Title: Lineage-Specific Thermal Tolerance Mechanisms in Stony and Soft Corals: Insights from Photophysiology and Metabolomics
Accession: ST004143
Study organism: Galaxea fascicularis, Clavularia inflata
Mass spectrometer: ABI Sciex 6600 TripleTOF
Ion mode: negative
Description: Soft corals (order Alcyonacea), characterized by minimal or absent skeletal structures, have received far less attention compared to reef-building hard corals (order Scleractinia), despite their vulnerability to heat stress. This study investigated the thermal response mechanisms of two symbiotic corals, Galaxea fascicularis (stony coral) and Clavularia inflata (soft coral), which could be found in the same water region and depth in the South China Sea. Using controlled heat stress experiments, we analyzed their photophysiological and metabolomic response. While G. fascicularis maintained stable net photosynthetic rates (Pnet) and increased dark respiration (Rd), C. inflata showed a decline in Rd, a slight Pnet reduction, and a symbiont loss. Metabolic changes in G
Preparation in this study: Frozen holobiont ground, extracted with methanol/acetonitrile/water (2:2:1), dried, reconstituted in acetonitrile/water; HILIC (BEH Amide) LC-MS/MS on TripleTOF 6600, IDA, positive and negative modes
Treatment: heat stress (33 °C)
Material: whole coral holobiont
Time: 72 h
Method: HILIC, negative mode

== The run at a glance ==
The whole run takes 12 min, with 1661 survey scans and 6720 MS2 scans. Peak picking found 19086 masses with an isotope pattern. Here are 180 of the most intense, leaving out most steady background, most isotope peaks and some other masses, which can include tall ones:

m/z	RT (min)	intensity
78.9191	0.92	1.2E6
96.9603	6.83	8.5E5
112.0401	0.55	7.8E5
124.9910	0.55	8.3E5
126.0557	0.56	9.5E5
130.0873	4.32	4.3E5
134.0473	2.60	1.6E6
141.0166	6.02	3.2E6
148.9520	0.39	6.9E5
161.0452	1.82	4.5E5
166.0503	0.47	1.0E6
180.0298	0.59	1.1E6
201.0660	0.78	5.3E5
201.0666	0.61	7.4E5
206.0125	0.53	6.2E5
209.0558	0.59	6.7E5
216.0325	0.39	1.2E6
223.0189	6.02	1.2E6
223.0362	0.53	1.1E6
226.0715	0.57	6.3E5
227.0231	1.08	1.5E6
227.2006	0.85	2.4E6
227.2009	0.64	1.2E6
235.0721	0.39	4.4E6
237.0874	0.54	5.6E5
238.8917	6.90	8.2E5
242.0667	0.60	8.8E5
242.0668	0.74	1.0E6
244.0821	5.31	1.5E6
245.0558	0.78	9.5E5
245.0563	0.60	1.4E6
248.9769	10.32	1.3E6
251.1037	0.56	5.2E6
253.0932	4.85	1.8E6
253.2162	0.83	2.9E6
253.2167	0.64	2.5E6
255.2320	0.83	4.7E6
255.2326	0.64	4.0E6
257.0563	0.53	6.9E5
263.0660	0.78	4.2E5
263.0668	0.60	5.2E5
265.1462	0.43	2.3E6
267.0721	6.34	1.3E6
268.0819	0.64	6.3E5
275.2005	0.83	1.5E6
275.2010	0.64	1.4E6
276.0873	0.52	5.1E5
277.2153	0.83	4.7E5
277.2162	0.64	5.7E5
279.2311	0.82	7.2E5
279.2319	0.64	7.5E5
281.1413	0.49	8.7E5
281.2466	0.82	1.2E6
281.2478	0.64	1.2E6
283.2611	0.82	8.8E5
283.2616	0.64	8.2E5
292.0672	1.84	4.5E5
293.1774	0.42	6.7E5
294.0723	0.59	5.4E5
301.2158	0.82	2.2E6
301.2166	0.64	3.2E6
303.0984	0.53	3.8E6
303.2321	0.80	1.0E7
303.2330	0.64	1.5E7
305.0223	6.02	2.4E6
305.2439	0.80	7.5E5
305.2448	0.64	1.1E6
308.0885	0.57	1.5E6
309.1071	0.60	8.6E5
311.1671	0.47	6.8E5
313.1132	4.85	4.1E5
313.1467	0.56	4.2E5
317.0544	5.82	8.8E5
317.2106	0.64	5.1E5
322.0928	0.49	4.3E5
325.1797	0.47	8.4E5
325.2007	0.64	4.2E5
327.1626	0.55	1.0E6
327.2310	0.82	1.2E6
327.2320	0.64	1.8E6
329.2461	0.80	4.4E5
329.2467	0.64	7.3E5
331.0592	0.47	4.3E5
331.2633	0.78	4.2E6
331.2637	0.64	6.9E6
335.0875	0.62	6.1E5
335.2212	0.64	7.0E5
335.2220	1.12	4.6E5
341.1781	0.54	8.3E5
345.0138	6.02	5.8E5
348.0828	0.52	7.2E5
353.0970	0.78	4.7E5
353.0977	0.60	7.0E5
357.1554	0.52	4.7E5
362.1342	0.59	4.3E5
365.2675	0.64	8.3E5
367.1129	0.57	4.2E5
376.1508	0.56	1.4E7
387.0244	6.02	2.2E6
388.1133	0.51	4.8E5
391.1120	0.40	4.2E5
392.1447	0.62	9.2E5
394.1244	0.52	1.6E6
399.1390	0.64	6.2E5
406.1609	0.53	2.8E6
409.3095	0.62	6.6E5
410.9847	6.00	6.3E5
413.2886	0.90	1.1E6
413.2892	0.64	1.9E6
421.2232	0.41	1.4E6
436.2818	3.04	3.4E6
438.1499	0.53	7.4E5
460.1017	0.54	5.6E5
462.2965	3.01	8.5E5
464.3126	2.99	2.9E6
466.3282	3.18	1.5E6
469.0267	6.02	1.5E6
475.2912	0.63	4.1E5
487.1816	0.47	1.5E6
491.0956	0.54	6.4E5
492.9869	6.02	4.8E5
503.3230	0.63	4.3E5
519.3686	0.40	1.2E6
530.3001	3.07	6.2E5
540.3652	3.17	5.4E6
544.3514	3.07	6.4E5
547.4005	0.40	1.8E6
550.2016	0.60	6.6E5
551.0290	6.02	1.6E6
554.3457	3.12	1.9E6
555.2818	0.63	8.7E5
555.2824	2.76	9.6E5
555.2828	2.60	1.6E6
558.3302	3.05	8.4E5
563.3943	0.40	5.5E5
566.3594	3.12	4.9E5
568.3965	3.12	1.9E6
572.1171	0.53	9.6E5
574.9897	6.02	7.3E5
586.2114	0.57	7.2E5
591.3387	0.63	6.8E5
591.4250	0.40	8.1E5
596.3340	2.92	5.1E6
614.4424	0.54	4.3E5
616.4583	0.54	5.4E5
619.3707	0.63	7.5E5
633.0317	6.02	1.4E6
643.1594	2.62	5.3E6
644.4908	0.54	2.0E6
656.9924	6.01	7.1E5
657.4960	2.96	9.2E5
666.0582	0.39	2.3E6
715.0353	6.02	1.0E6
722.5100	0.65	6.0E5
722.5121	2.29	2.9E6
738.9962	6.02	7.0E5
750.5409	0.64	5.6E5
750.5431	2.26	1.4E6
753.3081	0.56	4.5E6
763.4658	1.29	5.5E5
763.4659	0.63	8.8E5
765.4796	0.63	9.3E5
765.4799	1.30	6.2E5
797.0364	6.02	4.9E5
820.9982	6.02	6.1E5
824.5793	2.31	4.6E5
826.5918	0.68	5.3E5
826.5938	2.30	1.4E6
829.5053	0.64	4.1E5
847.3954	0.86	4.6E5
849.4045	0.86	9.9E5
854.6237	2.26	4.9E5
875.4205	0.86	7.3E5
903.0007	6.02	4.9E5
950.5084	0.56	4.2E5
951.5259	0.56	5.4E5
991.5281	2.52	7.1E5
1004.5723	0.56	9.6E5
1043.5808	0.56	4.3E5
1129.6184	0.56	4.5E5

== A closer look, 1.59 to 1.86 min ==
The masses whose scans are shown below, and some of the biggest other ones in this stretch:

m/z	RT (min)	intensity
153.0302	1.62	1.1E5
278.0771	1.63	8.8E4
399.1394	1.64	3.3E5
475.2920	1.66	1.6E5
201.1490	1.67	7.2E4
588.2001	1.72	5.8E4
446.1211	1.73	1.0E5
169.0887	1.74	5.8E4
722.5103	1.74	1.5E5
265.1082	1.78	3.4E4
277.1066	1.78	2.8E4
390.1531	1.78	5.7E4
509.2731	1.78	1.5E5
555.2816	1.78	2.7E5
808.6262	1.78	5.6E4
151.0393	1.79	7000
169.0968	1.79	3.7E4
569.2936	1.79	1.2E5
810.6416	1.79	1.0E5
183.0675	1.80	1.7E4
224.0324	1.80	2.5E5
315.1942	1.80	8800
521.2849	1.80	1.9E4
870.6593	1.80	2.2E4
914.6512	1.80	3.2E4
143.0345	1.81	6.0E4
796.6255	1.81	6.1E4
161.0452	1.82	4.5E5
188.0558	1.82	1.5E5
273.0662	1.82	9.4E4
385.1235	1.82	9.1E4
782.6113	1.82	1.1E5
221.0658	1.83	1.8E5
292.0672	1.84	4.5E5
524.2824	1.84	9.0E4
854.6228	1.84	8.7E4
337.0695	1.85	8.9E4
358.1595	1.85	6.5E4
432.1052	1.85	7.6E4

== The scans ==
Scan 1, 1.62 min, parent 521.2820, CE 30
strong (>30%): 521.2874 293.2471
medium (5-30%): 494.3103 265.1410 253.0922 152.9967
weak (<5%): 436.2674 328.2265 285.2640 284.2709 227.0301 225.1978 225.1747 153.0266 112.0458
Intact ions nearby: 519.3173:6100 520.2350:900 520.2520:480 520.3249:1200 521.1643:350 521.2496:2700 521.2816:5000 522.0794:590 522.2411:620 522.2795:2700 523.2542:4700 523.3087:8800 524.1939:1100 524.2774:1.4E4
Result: Ion C25H46O9P-, likely [M-H]- of C25H47O9P; structure open. This scan alone may not settle the call. (p = 0.83).
Fragment ions:
- m/z 152.9967 C3H6O5P-
- m/z 293.2471 C19H33O2-
- m/z 521.2874 C25H46O9P- precursor

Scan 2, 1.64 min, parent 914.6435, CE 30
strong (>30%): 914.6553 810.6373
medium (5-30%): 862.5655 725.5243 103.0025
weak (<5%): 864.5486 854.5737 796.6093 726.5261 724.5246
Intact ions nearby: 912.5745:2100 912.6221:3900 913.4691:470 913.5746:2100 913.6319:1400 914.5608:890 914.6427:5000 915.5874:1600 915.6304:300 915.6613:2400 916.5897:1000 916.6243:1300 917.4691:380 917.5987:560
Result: The ion is C50H93NO11P-. This ion alone may not settle the call. (p = 0.91).
Fragment ions:
- m/z 103.0025 C3H3O4-
- m/z 724.5246 C41H75NO7P- (C9H18O4 lost)
- m/z 914.6553 C50H93NO11P- precursor

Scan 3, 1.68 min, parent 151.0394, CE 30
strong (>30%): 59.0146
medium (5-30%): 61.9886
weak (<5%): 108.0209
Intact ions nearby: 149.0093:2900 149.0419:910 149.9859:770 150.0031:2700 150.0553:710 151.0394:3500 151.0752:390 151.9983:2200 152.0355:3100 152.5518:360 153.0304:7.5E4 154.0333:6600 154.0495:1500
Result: The ion is C8H7O3-. (p = 0.93).
Fragment ions:
- m/z 59.0146 C2H3O2- (C6H4O lost)

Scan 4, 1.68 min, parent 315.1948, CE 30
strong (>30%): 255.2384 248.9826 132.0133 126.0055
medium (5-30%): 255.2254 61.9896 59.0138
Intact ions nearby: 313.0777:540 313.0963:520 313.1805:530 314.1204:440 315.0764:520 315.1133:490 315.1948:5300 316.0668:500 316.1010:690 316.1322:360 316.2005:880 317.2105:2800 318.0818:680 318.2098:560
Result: The ion is C20H27O3-. This scan alone may not settle the call. Some main peaks are unassigned, so the spectrum may be mixed.

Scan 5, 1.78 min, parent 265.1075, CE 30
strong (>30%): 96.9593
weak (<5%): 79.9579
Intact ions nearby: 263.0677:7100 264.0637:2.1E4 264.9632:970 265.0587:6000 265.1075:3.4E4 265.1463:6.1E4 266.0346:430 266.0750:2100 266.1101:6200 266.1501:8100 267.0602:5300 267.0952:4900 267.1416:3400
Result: Tentative composition C14H17O5-. Some main peaks are unassigned, so the spectrum may be mixed. The spectrum may be mixed.

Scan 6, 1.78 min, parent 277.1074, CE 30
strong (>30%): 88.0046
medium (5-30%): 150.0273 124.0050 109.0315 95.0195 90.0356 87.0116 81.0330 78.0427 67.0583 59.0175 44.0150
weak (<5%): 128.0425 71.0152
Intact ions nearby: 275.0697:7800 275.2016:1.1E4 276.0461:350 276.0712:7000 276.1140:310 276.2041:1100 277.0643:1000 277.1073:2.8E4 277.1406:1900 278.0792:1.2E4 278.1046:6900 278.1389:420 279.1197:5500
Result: Tentative composition C15H17O5-. This scan alone may not settle the call. Some main peaks are unassigned, so the spectrum may be mixed.

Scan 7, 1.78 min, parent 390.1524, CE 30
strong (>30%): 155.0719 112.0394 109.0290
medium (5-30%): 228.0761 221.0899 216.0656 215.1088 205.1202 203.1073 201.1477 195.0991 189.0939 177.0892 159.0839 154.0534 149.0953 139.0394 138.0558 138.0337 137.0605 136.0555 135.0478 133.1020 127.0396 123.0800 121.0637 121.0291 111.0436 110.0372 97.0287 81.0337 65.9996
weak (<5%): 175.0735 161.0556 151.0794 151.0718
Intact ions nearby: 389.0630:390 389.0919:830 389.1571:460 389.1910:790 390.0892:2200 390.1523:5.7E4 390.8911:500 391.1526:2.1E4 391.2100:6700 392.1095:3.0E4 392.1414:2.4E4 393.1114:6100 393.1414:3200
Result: Ion C20H24NO7-, likely [M-H]- of C20H25NO7; structure open. (p = 0.90).
Fragment ions:
- m/z 65.9996 C3NO-
- m/z 81.0337 C5H5O-
- m/z 97.0287 C5H5O2-
- m/z 109.0290 C6H5O2-
- m/z 111.0436 C6H7O2-
- m/z 112.0394 C5H6NO2-
- m/z 121.0291 C7H5O2-
- m/z 123.0800 C8H11O-
- m/z 127.0396 C6H7O3-
- m/z 133.1020 C10H13-
- m/z 137.0605 C8H9O2-
- m/z 138.0558 C7H8NO2-
- m/z 139.0394 C7H7O3-
- m/z 149.0953 C10H13O-
- m/z 155.0719 C8H11O3-
- m/z 189.0939 C12H13O2-
- m/z 203.1073 C13H15O2- (C7H9NO5 lost)
- m/z 215.1088 C14H15O2- (C6H9NO5 lost)
- m/z 216.0656 C12H10NO3- (C8H14O4 lost)

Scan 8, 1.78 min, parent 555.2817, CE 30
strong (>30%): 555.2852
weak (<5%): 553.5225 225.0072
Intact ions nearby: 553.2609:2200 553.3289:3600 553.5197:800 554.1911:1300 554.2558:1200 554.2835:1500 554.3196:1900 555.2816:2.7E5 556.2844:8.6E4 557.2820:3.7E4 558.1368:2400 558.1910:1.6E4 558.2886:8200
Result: Tentative composition C25H47O11S-. (p = 0.57).
Fragment ions:
- m/z 225.0072 C6H9O7S-
- m/z 555.2852 C25H47O11S- precursor

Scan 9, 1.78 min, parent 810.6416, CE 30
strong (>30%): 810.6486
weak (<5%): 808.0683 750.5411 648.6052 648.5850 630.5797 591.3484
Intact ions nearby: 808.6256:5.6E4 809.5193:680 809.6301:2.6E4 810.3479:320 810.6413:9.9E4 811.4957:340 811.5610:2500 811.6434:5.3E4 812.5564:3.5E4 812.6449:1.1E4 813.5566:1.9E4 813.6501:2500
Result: Tentatively the lipid HexCer 41:3;O3 (C47H87NO9, [M-H]-). What was isolated is the M+2 isotope of that ion. (p = 0.50)

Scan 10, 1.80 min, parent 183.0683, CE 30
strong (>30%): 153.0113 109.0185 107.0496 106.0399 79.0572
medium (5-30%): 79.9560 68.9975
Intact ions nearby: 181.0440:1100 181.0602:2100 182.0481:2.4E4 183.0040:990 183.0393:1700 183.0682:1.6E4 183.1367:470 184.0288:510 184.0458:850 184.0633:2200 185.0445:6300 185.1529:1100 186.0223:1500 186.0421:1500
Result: Ion C9H11O4-, likely [M-H]- of C9H12O4; structure open. (p = 0.89).
Fragment ions:
- m/z 68.9975 C3HO2- (C6H10O2 lost)
- m/z 79.0572 C6H7- (C3H4O4 lost)
- m/z 107.0496 C7H7O- (C2H4O3 lost)
Ranked candidates for C9H12O4 [M-H]-:
- COC(=O)C1CC=CCC1C(=O)O: 0.16
- something else: 0.84

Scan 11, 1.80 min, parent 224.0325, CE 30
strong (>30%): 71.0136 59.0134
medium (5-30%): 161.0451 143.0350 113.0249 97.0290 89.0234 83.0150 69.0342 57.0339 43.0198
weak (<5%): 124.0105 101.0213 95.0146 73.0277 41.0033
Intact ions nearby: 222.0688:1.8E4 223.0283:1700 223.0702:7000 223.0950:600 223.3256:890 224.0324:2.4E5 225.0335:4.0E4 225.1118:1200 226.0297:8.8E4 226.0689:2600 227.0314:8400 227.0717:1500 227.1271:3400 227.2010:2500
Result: Tentative composition C7H11ClNO5-. (p = 0.53).
Fragment ions:
- m/z 41.0033 C2HO- (C5H10ClNO4 lost)
- m/z 43.0198 C2H3O- (C5H8ClNO4 lost)
- m/z 57.0339 C3H5O- (C4H6ClNO4 lost)
- m/z 59.0134 C2H3O2- (C5H8ClNO3 lost)
- m/z 69.0342 C4H5O- (C3H6ClNO4 lost)
- m/z 71.0136 C3H3O2- (C4H8ClNO3 lost)
- m/z 83.0150 C4H3O2- (C3H8ClNO3 lost)
- m/z 89.0234 C3H5O3- (C4H6ClNO2 lost)
- m/z 95.0146 C5H3O2-
- m/z 97.0290 C5H5O2- (C2H6ClNO3 lost)
- m/z 113.0249 C5H5O3- (C2H6ClNO2 lost)
- m/z 143.0350 C6H7O4- (CH4ClNO lost)
- m/z 161.0451 C6H9O5- (CH2ClN lost)

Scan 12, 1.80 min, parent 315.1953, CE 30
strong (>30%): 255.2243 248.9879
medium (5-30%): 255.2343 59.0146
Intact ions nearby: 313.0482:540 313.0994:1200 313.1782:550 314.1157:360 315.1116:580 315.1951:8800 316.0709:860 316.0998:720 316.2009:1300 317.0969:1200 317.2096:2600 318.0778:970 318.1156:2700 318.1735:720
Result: The ion is C20H27O3-. This scan alone may not settle the call. Some main peaks are unassigned, so the spectrum may be mixed.

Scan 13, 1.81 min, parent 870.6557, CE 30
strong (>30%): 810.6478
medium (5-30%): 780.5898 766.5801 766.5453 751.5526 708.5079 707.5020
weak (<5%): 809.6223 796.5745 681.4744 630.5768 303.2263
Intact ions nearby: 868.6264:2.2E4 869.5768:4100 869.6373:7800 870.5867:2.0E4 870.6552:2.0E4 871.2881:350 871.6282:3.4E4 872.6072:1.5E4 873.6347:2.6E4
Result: Tentative composition C49H92NO11-. This scan alone may not settle the call. (p = 0.71) The spectrum may be mixed.
Fragment ions:
- m/z 766.5801 C44H80NO9- (C5H12O2 lost)
- m/z 810.6478 C47H88NO9- (C2H4O2 lost)

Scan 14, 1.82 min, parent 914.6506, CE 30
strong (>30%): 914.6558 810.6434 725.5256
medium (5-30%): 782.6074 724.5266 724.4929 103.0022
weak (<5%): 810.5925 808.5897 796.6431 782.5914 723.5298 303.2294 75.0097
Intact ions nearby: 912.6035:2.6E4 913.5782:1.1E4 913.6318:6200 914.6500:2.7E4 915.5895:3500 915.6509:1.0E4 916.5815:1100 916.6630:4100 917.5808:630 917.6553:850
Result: Tentative composition C50H93NO11P-. This ion alone may not settle the call.

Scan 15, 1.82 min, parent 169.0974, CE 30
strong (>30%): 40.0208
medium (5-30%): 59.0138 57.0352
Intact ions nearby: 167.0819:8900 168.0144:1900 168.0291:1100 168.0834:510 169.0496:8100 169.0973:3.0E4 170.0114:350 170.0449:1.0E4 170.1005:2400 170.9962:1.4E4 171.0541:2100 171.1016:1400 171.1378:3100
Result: Tentative composition C8H13N2O2-. (p = 0.51).
Fragment ions:
- m/z 40.0208 C2H2N- (C6H11NO2 lost)
- m/z 57.0352 C3H5O- (C5H8N2O lost)
- m/z 59.0138 C2H3O2- (C6H10N2 lost)

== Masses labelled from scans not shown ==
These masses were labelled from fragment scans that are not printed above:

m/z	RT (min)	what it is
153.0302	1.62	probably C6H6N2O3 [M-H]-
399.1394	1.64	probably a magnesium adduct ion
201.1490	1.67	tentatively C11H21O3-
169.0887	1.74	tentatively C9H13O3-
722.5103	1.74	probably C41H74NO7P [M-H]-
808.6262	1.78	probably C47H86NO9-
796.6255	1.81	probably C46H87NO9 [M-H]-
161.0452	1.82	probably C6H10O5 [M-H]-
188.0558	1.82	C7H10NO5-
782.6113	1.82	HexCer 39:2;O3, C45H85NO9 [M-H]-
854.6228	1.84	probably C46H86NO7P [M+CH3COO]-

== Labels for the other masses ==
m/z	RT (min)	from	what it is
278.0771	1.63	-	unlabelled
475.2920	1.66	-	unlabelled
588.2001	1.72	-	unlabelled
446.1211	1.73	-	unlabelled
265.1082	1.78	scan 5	tentatively C14H17O5- (the spectrum may be mixed)
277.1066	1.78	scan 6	tentatively C15H17O5- (the spectrum may be mixed)
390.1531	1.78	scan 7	probably C20H25NO7 [M-H]-
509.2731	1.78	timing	probably [M-H]- of the molecule that gives 555.2816 (tentatively C24H46O9S)
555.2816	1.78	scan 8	tentatively C25H47O11S-, which with 509.2731 and 569.2936 fits [M+HCOO]- of C24H46O9S
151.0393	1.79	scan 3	C8H7O3-
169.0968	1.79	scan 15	tentatively C8H13N2O2-
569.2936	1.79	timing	probably [M+CH3COO]- of the molecule that gives 555.2816 (tentatively C24H46O9S)
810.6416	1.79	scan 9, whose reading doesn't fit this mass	unlabelled
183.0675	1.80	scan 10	probably C9H12O4 [M-H]-
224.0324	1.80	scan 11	tentatively C7H11ClNO5-
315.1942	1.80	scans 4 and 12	probably C20H27O3- (the spectrum may be mixed)
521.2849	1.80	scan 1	probably C25H47O9P [M-H]-
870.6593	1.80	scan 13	tentatively C49H92NO11- (the spectrum may be mixed)
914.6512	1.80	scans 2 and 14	probably C50H93NO11P-
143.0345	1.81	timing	probably [M-H-H2O]- of the molecule that gives 161.0452 (C6H10O5)
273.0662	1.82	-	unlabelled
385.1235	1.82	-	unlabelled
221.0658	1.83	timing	probably [M+CH3COO]- of the molecule that gives 161.0452 (C6H10O5)
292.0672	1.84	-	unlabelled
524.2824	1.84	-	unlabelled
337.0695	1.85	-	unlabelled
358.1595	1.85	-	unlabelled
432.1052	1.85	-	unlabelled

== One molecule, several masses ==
- At 1.78 min, 3 masses probably come from one molecule, C24H46O9S: 555.2816 [M+HCOO]-, 509.2731 [M-H]- and 569.2936 [M+CH3COO]-.
- At 1.82 min, 3 masses probably come from one molecule, C6H10O5: 161.0452 [M-H]-, 221.0658 [M+CH3COO]- and 143.0345 [M-H-H2O]-.